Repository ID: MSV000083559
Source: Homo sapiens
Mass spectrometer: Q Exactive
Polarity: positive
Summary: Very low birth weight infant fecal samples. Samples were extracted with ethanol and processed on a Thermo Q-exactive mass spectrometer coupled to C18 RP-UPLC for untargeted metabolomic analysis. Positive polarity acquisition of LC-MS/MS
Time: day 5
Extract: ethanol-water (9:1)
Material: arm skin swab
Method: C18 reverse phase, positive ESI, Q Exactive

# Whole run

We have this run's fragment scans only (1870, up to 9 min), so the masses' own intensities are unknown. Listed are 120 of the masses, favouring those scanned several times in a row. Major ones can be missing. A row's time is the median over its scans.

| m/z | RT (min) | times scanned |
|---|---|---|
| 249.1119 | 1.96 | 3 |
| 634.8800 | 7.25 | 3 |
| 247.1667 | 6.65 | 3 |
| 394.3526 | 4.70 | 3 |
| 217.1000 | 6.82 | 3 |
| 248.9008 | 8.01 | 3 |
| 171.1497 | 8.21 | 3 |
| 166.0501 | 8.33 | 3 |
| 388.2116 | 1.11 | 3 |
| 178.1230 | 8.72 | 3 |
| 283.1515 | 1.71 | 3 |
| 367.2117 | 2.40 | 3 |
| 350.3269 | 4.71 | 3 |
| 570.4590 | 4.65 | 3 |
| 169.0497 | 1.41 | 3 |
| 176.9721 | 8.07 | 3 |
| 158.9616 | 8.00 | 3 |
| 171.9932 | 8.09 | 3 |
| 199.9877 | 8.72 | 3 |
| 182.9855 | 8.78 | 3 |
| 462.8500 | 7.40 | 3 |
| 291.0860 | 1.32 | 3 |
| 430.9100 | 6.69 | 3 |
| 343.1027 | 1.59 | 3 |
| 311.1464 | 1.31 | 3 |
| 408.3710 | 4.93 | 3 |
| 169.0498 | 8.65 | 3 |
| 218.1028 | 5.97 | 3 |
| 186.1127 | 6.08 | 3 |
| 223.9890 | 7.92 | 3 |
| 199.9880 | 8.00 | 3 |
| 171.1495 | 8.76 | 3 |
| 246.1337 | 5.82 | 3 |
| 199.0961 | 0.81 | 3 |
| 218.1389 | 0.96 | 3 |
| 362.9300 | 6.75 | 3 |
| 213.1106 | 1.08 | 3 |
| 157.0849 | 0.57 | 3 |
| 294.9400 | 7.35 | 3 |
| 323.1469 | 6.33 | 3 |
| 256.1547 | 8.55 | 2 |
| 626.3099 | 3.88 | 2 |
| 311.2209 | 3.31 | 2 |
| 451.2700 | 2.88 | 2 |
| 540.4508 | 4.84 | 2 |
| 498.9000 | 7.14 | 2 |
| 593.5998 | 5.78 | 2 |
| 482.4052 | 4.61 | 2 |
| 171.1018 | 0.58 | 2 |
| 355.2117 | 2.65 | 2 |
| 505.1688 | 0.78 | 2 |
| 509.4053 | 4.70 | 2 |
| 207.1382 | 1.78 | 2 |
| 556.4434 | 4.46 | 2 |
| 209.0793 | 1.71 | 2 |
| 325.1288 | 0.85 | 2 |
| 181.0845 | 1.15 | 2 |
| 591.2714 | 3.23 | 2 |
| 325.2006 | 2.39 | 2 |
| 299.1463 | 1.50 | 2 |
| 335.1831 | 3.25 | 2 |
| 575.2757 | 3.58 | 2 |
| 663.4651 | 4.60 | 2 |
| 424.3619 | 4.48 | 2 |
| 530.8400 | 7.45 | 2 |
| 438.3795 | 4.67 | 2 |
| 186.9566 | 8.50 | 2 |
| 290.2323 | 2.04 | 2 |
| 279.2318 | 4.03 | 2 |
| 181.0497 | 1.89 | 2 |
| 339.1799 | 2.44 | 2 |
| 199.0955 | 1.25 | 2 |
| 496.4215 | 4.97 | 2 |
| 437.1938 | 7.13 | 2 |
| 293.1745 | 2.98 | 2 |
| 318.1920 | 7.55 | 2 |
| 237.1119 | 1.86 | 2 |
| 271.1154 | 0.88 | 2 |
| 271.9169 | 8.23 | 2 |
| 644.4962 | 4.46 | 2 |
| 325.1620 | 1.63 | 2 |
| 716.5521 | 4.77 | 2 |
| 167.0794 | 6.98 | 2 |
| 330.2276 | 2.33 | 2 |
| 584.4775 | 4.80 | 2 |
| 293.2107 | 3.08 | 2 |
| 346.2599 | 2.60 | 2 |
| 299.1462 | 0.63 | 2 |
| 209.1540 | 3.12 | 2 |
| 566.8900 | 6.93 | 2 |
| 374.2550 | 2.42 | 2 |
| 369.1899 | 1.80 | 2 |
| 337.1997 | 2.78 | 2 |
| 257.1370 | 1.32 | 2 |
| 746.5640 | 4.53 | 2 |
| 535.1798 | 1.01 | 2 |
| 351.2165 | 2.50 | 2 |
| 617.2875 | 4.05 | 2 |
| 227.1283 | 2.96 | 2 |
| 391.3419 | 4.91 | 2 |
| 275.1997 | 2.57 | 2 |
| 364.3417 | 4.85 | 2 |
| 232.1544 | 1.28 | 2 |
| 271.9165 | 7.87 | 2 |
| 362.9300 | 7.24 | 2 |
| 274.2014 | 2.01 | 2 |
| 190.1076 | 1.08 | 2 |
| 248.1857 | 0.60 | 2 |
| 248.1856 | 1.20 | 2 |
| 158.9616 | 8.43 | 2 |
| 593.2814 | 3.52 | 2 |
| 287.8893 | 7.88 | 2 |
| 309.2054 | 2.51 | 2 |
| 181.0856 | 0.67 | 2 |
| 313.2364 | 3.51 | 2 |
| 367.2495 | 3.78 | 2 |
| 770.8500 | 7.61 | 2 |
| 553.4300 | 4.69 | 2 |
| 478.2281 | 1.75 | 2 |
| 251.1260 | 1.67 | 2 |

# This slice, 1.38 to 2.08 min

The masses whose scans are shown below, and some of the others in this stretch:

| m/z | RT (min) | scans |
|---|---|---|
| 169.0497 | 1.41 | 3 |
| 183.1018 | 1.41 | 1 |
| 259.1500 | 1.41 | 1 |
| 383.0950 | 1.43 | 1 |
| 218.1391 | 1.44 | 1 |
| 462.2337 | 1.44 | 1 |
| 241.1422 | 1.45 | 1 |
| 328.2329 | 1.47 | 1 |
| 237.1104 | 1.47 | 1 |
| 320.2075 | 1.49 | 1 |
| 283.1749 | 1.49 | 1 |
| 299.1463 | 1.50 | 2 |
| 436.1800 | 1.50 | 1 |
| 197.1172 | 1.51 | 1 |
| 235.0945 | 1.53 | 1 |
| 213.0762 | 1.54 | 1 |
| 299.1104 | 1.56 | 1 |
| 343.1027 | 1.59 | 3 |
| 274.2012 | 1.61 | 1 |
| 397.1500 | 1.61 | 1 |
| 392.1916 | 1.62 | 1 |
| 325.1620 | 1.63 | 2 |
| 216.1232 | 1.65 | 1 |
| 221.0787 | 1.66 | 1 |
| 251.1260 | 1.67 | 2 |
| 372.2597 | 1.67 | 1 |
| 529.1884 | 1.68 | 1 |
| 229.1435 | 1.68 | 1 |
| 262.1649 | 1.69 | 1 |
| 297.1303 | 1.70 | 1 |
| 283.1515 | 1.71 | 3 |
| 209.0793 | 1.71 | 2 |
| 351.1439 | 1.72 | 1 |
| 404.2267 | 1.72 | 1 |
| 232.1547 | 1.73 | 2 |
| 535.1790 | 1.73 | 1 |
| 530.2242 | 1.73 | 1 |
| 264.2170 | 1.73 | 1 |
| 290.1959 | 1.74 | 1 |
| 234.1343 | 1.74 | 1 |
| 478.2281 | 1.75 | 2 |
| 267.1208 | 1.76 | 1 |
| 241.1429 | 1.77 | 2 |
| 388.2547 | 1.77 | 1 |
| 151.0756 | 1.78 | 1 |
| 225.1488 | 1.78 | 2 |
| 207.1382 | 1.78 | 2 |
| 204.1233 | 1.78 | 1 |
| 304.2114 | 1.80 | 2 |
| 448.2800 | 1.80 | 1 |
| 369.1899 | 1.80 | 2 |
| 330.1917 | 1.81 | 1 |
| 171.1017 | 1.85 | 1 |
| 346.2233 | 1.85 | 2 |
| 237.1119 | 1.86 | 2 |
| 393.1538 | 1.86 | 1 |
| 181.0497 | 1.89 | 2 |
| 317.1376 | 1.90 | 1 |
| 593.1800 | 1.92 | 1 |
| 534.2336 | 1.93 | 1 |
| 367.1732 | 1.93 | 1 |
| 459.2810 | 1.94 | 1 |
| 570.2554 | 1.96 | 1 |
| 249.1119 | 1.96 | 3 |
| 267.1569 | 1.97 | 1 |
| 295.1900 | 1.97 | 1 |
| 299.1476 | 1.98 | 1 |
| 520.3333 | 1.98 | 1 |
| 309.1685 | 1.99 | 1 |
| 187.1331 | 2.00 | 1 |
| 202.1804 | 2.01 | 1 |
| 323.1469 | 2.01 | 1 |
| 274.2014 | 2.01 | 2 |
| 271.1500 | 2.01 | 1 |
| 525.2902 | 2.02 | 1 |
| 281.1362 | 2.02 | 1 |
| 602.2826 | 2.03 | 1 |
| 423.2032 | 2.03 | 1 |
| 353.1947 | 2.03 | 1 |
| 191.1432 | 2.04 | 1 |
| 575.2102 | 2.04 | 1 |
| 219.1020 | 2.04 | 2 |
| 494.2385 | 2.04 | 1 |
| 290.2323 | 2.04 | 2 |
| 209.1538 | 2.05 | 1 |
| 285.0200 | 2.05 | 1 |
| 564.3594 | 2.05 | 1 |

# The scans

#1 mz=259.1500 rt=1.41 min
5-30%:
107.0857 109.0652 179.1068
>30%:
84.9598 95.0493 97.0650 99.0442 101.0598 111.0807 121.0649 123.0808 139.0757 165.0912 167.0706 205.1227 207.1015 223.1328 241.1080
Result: Fragments with one fitting formula: 107.0857 C8H11+.

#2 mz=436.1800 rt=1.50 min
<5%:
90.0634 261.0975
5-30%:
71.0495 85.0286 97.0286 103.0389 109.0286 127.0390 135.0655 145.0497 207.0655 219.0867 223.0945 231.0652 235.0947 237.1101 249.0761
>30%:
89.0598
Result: C18H30NO11+; most likely C18H26O11 as [M+NH4]+. No structure assigned. Estimated probability 0.99. Likely class: Organooxygen compounds.

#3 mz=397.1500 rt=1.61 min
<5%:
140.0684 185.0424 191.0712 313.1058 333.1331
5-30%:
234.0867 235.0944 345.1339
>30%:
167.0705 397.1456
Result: C17H26NaO9+; most likely C17H26O9 as [M+Na]+. No structure assigned. Estimated probability 0.99.

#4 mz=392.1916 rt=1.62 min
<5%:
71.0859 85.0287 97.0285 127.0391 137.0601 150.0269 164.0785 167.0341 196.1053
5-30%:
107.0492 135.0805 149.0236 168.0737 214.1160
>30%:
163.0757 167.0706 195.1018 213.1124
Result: Elutes with scan 3, and together they fit one molecule, C17H26O9, as [M+Na]+ there and [M+NH4]+ here. Tentatively Dihydrosyringin, COc1cc(CCCO)cc(OC)c1OC1OC(CO)C(O)C(O)C1O or a related isomer (C17H26O9, [M+NH4]+). Estimated probability 0.62. Likely class: Organooxygen compounds.

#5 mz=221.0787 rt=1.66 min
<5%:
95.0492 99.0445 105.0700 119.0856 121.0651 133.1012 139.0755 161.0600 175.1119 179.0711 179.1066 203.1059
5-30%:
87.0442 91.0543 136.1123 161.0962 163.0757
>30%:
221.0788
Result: C10H14NaO4+; most likely C10H14O4 as [M+Na]+. No structure assigned. Estimated probability 0.78.

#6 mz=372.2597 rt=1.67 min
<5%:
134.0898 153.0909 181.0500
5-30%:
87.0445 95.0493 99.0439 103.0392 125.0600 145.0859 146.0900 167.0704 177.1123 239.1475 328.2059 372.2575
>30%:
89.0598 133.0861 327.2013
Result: C16H38NO8+; most likely C16H34O8 as [M+NH4]+. No structure assigned. Estimated probability 0.84. Likely class: Organooxygen compounds.

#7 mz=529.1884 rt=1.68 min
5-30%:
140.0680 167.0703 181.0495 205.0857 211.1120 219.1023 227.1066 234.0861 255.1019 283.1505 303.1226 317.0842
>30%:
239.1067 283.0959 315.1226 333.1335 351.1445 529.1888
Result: C22H34NaO13+; most likely C22H34O13 as [M+Na]+. No structure assigned. Estimated probability 0.97.

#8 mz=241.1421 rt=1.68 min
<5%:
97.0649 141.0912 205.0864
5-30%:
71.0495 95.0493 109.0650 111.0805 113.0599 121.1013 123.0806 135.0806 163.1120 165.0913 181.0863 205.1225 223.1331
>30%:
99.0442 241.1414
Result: Formula candidates: C13H21O4+, score 0.80. Top candidate: [M+H]+ of C13H20O4. Fragments with one fitting formula: 121.1013 C9H13+, 71.0495 C4H7O+.

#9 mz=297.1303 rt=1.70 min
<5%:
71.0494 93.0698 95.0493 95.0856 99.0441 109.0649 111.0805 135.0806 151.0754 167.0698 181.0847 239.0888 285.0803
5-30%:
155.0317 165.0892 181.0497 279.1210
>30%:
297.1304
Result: Tentative composition C13H22NaO6+. Estimated probability 0.63.

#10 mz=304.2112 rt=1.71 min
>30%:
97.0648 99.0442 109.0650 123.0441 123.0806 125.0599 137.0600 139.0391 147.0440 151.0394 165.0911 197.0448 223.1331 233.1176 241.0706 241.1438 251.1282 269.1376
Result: Tentative composition C15H30NO5+. This ion alone may not settle the call. Estimated probability 0.77.

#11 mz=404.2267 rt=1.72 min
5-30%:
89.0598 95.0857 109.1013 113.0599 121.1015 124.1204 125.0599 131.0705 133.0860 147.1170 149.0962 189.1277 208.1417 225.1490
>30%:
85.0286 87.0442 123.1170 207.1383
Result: C19H34NO8+; most likely C19H30O8 as [M+NH4]+. No structure assigned. Estimated probability 0.95.
Chance of each structure for C19H30O8 [M+NH4]+:
  CC(=O)C=C(O)C1=C(C)CC(OC2OC(CO)C(O)C(O)C2O)CC1(C)C (23%)
  CC(=O)C=CC12OC1(C)CC(OC1OC(CO)C(O)C(O)C1O)CC2(C)C (8%)
  Sonchuionoside C, CC(=O)C=CC1=C(C)C(O)C(OC2OC(CO)C(O)C(O)C2O)CC1(C)C (6%)
  Citroside A, CC(=O)C=C=C1C(C)(C)CC(O)CC1(C)OC1OC(CO)C(O)C(O)C1O (4%)
  not listed (59%)

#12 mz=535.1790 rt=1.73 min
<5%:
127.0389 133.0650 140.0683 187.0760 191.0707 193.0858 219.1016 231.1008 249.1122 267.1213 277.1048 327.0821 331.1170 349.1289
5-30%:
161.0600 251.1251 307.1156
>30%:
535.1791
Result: C24H32NaO12+; most likely C24H32O12 as [M+Na]+. No structure assigned. Estimated probability 0.75.

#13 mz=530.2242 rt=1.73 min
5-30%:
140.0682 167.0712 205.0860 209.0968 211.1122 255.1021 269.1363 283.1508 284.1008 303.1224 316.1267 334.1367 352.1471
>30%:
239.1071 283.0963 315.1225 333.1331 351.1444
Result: Elutes with scan 12, and together they fit one molecule, C24H32O12, as [M+Na]+ there and [M+NH4]+ here. So this ion is probably C24H36NO12+.

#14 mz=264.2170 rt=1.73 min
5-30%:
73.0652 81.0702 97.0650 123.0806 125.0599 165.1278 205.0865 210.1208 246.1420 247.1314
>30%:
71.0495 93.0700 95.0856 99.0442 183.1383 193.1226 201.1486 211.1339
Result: Tentative composition C13H30NO4+. Estimated probability 0.65.

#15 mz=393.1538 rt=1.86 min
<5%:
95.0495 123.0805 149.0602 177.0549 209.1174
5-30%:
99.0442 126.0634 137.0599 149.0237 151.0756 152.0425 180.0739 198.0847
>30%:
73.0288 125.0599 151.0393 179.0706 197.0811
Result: Composition C20H25O8+; not identified further. Estimated probability 1.00.

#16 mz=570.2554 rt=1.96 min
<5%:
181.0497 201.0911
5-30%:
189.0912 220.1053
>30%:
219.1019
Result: Tentatively 5'-Methoxyisolariciresinol 3alpha-O-beta-glucopyranoside, COc1cc2c(cc1O)C(c1cc(OC)c(O)c(OC)c1)C(COC1OC(CO)C(O)C(O)C1O)C(CO)C2 or a related isomer (C27H36O12, [M+NH4]+). Estimated probability 0.53. Likely class: Lignan glycosides.
Chance of each structure for C27H36O12 [M+NH4]+:
  5'-Methoxyisolariciresinol 3alpha-O-beta-glucopyranoside, COc1cc2c(cc1O)C(c1cc(OC)c(O)c(OC)c1)C(COC1OC(CO)C(O)C(O)C1O)C(CO)C2 (18%)
  Lyoniside, COc1cc(C2c3c(cc(OC)c(O)c3OC)CC(CO)C2COC2OCC(O)C(O)C2O)cc(OC)c1O (13%)
  not listed (69%)

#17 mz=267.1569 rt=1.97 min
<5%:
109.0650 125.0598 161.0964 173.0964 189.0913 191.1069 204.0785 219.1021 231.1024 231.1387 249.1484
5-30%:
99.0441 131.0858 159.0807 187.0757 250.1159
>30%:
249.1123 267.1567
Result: Tentative composition C13H24NaO4+. This scan alone may not settle the call.

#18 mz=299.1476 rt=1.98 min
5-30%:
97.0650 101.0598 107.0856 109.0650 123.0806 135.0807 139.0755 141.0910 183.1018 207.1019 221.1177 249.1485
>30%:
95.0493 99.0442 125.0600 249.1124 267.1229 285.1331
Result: Composition C15H23O6+; not identified further. This scan alone may not settle the call. Estimated probability 0.94.

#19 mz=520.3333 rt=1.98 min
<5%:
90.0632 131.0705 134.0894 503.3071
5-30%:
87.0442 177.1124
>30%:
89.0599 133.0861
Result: C22H46O12, seen as [M+NH4]+. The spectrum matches undecaethylene glycol, OCCOCCOCCOCCOCCOCCOCCOCCOCCOCCOCCO (MSI level 2).

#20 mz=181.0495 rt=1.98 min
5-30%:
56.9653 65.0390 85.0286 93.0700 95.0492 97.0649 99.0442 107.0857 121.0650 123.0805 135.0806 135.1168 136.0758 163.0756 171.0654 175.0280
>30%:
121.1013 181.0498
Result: Composition C9H9O4+; not identified further. May be an in-source fragment.

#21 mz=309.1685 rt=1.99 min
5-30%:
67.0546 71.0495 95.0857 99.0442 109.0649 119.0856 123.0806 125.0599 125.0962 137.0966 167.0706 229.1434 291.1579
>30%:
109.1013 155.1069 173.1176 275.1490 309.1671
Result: Tentative composition C15H26NaO5+. Estimated probability 0.63.

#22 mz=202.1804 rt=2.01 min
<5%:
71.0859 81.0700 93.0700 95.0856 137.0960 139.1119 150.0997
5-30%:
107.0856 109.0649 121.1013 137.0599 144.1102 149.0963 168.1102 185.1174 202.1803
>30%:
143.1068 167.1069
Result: Likely Hexanoylcholine, CCCCCC(=O)OCC[N+](C)(C)C (C11H24NO2, [M]+). Estimated probability 0.70. Likely class: Organonitrogen compounds.
Chance of each structure for C11H24NO2 [M]+:
  Hexanoylcholine, CCCCCC(=O)OCC[N+](C)(C)C (70%)
  not listed (30%)

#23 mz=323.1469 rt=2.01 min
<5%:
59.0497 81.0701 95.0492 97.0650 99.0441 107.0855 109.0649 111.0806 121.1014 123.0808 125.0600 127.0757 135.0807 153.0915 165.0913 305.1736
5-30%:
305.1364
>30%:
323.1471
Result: C15H24NaO6+; most likely C15H24O6 as [M+Na]+. No structure assigned. Estimated probability 0.83.

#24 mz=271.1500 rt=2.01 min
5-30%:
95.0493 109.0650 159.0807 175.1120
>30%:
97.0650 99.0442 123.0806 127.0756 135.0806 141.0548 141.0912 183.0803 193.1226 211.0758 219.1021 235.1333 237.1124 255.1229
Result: Unassigned.

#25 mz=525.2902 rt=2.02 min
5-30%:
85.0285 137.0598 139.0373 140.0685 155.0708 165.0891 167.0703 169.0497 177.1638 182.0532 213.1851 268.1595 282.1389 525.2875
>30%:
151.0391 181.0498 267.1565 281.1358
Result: Comes out with scan 19, and the two masses fit one molecule, C22H46O12, as [M+NH4]+ there and [M+Na]+ here. Going by this scan only: Tentative composition C24H45O12+. This scan alone may not settle the call. Estimated probability 0.85.

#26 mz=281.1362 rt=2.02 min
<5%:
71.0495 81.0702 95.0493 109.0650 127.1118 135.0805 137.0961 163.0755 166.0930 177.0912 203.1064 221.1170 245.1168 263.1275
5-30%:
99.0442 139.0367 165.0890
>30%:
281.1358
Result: C13H22NaO5+; most likely C13H22O5 as [M+Na]+. No structure assigned. Estimated probability 0.81.

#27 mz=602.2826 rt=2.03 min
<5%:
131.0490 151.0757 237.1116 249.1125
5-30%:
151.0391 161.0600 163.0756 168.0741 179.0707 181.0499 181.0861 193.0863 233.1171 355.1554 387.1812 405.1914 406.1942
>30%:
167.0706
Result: C28H44NO13+; most likely C28H40O13 as [M+NH4]+. No structure assigned. This scan alone may not settle the call. Estimated probability 0.80.
Chance of each structure for C28H40O13 [M+NH4]+:
  COc1cc(CC(CO)C(COC2OC(CO)C(O)C(O)C2O)Cc2cc(OC)c(O)c(OC)c2)cc(OC)c1O (17%)
  COCC(Cc1cc(OC)c(O)c(OC)c1)C(COC1OC(CO)C(O)C(O)C1O)Cc1cc(O)c(O)c(OC)c1 (3%)
  not listed (80%)

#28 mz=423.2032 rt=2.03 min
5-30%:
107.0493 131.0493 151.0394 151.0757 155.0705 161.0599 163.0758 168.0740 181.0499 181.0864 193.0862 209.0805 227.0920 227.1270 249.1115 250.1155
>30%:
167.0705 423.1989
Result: C22H31O8+; most likely C22H30O8 as [M+H]+. No structure assigned. Estimated probability 0.90.
Chance of each structure for C22H30O8 [M+H]+:
  5,5'-Dimethoxysecoisolariciresinol, COc1cc(CC(CO)C(CO)Cc2cc(OC)c(O)c(OC)c2)cc(OC)c1O (38%)
  COc1cc(CC(O)C(O)CC(O)CCc2cc(OC)c(O)c(OC)c2)ccc1O (4%)
  not listed (58%)

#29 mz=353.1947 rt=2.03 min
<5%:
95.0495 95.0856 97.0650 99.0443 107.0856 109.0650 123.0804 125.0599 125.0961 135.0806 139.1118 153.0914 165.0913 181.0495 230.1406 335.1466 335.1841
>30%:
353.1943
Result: Tentative composition C17H30NaO6+. This scan alone may not settle the call. Estimated probability 0.76.

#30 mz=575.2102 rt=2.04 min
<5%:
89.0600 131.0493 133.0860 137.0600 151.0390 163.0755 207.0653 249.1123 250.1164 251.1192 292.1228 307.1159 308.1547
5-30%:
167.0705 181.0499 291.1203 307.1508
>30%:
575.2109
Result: Appears at about the same time as scan 16, and together they fit one molecule, C27H36O12, as [M+NH4]+ there and [M+Na]+ here. From this scan alone: Tentatively Lyoniside, COc1cc(C2c3c(cc(OC)c(O)c3OC)CC(CO)C2COC2OCC(O)C(O)C2O)cc(OC)c1O or a related isomer (C27H36O12, [M+Na]+). Estimated probability 0.58.
Chance of each structure for C27H36O12 [M+Na]+:
  Lyoniside, COc1cc(C2c3c(cc(OC)c(O)c3OC)CC(CO)C2COC2OCC(O)C(O)C2O)cc(OC)c1O (19%)
  COc1cc(C2c3c(cc(OC)c(OC4OCC(O)C(O)C4O)c3OC)CC(CO)C2CO)cc(OC)c1O (5%)
  not listed (76%)

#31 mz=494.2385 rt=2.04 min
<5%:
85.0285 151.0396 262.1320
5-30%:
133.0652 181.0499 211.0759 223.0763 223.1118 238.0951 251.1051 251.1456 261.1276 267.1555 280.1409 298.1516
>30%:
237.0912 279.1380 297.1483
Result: C25H36NO9+; most likely C25H32O9 as [M+NH4]+. No structure assigned. Estimated probability 0.96.

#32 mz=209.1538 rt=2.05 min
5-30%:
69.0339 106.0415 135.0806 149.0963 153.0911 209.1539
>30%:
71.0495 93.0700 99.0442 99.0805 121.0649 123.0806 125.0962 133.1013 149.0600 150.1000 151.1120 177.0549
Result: C13H21O2+; most likely C13H20O2 as [M+H]+. No structure assigned. Estimated probability 0.77.
Chance of each structure for C13H20O2 [M+H]+:
  CC(=O)C=CC12OC1(C)CCCC2(C)C (12%)
  3,5,5-trimethyl-4-(3-oxobutyl)cyclohex-2-en-1-one, CC(=O)CCC1C(C)=CC(=O)CC1(C)C (9%)
  not listed (79%)

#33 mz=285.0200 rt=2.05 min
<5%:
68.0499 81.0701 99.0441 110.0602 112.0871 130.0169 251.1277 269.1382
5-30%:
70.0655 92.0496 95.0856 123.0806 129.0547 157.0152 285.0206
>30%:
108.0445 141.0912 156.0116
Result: Tentatively Sulfachloropyridazine, Nc1ccc(S(=O)(=O)Nc2ccc(Cl)nn2)cc1 (C10H9ClN4O2S, [M+H]+). Estimated probability 0.50. Likely class: Benzene and substituted derivatives.
Chance of each structure for C10H9ClN4O2S [M+H]+:
  Sulfachloropyridazine, Nc1ccc(S(=O)(=O)Nc2ccc(Cl)nn2)cc1 (50%)
  Sulfaclozine, Nc1ccc(S(=O)(=O)Nc2cncc(Cl)n2)cc1 (13%)
  not listed (37%)

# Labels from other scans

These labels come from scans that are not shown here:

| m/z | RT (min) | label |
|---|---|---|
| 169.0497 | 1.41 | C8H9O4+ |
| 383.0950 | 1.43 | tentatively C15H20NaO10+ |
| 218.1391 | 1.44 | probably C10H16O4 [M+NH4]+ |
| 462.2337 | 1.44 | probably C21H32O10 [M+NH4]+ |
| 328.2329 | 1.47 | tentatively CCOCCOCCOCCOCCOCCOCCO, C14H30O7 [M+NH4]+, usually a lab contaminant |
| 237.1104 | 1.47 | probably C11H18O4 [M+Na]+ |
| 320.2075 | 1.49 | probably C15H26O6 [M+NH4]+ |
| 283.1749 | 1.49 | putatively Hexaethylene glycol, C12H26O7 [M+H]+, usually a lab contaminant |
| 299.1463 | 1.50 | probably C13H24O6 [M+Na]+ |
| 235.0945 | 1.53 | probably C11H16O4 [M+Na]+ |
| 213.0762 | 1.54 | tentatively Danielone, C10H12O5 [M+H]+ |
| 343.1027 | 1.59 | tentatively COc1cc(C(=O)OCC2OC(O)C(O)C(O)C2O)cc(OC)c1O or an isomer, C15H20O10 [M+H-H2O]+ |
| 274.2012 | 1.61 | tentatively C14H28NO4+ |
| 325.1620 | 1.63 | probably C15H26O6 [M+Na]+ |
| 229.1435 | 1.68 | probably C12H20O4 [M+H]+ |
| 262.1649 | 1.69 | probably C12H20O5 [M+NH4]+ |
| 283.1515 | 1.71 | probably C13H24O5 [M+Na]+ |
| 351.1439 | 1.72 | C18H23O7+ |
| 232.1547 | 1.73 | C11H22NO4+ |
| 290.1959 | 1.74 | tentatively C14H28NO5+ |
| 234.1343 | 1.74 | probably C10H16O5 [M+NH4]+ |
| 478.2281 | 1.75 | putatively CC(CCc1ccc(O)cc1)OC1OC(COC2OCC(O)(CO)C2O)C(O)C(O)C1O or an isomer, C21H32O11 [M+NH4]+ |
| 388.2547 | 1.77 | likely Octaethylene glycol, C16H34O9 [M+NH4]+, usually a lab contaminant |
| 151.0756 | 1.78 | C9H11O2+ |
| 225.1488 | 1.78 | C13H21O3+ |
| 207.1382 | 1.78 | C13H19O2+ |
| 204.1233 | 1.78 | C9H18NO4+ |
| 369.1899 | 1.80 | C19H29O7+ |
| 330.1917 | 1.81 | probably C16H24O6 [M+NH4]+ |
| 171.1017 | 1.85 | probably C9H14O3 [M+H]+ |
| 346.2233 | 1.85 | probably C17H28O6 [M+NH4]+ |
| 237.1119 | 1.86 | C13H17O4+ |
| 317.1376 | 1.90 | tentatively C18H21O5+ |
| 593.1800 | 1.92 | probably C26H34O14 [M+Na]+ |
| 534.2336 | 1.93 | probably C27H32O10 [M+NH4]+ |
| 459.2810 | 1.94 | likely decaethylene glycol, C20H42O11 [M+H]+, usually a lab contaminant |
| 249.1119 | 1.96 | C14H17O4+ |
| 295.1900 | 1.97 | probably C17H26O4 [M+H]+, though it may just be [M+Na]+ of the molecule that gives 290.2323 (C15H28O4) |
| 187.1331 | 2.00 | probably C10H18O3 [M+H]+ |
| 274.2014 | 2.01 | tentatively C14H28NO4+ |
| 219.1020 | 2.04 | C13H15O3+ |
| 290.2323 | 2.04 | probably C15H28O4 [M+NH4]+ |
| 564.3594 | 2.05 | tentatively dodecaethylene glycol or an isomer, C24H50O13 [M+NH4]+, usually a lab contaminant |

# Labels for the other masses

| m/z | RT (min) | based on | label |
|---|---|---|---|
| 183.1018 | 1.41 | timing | probably [M+H-H2O]+ of the molecule that gives 218.1391 (C10H16O4) |
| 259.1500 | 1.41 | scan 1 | unassigned |
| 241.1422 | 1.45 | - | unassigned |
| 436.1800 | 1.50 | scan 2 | probably C18H26O11 [M+NH4]+ |
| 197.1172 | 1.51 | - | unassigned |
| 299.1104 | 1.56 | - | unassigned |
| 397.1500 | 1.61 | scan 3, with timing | probably [M+Na]+ of the molecule that gives 392.1916 (tentatively Dihydrosyringin or an isomer) |
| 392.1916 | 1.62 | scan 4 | tentatively Dihydrosyringin or an isomer, C17H26O9 [M+NH4]+ |
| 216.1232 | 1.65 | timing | probably [M+NH4]+ of the molecule that gives 221.0787 (C10H14O4) |
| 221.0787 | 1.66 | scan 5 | probably C10H14O4 [M+Na]+ |
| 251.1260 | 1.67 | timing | probably [M+Na]+ of the molecule that gives 229.1435 (C12H20O4) |
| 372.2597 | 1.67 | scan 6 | probably C16H34O8 [M+NH4]+ |
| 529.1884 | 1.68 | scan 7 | probably C22H34O13 [M+Na]+ |
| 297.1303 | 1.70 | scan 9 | tentatively C13H22NaO6+ |
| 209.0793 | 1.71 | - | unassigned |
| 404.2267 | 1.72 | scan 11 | probably C19H30O8 [M+NH4]+ |
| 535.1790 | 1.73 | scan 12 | probably C24H32O12 [M+Na]+ |
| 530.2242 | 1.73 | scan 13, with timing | probably [M+NH4]+ of the molecule that gives 535.1790 (C24H32O12) |
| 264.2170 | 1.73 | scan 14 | tentatively C13H30NO4+ |
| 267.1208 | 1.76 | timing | probably [M+Na]+ of the molecule that gives 262.1649 (C12H20O5) |
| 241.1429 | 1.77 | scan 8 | unassigned |
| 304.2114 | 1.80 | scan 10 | tentatively C15H30NO5+ |
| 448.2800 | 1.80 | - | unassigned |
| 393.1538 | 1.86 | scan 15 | C20H25O8+ |
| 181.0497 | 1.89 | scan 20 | probably C9H9O4+ |
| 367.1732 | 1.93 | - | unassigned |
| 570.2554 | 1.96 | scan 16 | tentatively 5'-Methoxyisolariciresinol 3alpha-O-beta-glucopyranoside or an isomer, C27H36O12 [M+NH4]+ |
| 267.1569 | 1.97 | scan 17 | tentatively C13H24NaO4+ |
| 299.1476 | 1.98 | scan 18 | probably C15H23O6+ |
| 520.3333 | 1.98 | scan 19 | putatively undecaethylene glycol, C22H46O12 [M+NH4]+, usually a lab contaminant |
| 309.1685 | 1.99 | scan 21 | tentatively C15H26NaO5+ |
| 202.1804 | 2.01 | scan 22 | likely Hexanoylcholine, C11H24NO2 [M]+ |
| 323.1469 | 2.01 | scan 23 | probably C15H24O6 [M+Na]+ |
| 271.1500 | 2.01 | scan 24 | unassigned |
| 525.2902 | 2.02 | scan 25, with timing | tentatively C24H45O12+, though it may just be [M+Na]+ of the molecule that gives 520.3333 (putatively undecaethylene glycol), usually a lab contaminant |
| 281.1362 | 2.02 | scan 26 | probably C13H22O5 [M+Na]+ |
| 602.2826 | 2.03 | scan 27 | probably C28H40O13 [M+NH4]+ |
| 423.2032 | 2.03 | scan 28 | probably C22H30O8 [M+H]+ |
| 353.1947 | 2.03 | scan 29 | tentatively C17H30NaO6+ |
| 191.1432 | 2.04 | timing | probably [M+H-H2O]+ of the molecule that gives 209.1538 (C13H20O2) |
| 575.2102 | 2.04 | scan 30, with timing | tentatively Lyoniside or an isomer, C27H36O12 [M+Na]+, though it may just be [M+Na]+ of the molecule that gives 570.2554 (C27H36O12) |
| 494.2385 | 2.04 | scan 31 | probably C25H32O9 [M+NH4]+ |
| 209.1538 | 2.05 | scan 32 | probably C13H20O2 [M+H]+ |
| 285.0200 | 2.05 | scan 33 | tentatively Sulfachloropyridazine, C10H9ClN4O2S [M+H]+, often an added standard |

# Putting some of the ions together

- At 1.44 min, 2 masses probably come from one molecule, C10H16O4: 218.1391 [M+NH4]+ and 183.1018 [M+H-H2O]+.
- At 1.62 min, 2 masses probably come from one molecule, tentatively Dihydrosyringin or an isomer (C17H26O9): 392.1916 [M+NH4]+ and 397.1500 [M+Na]+.
- At 1.66 min, 2 masses probably come from one molecule, C10H14O4: 221.0787 [M+Na]+ and 216.1232 [M+NH4]+.
- At 1.68 min, 2 masses probably come from one molecule, C12H20O4: 229.1435 [M+H]+ and 251.1260 [M+Na]+.
- At 1.69 min, 2 masses probably come from one molecule, C12H20O5: 262.1649 [M+NH4]+ and 267.1208 [M+Na]+.
- At 1.73 min, 2 masses probably come from one molecule, C24H32O12: 535.1790 [M+Na]+ and 530.2242 [M+NH4]+.
- At 2.05 min, 2 masses probably come from one molecule, C13H20O2: 209.1538 [M+H]+ and 191.1432 [M+H-H2O]+.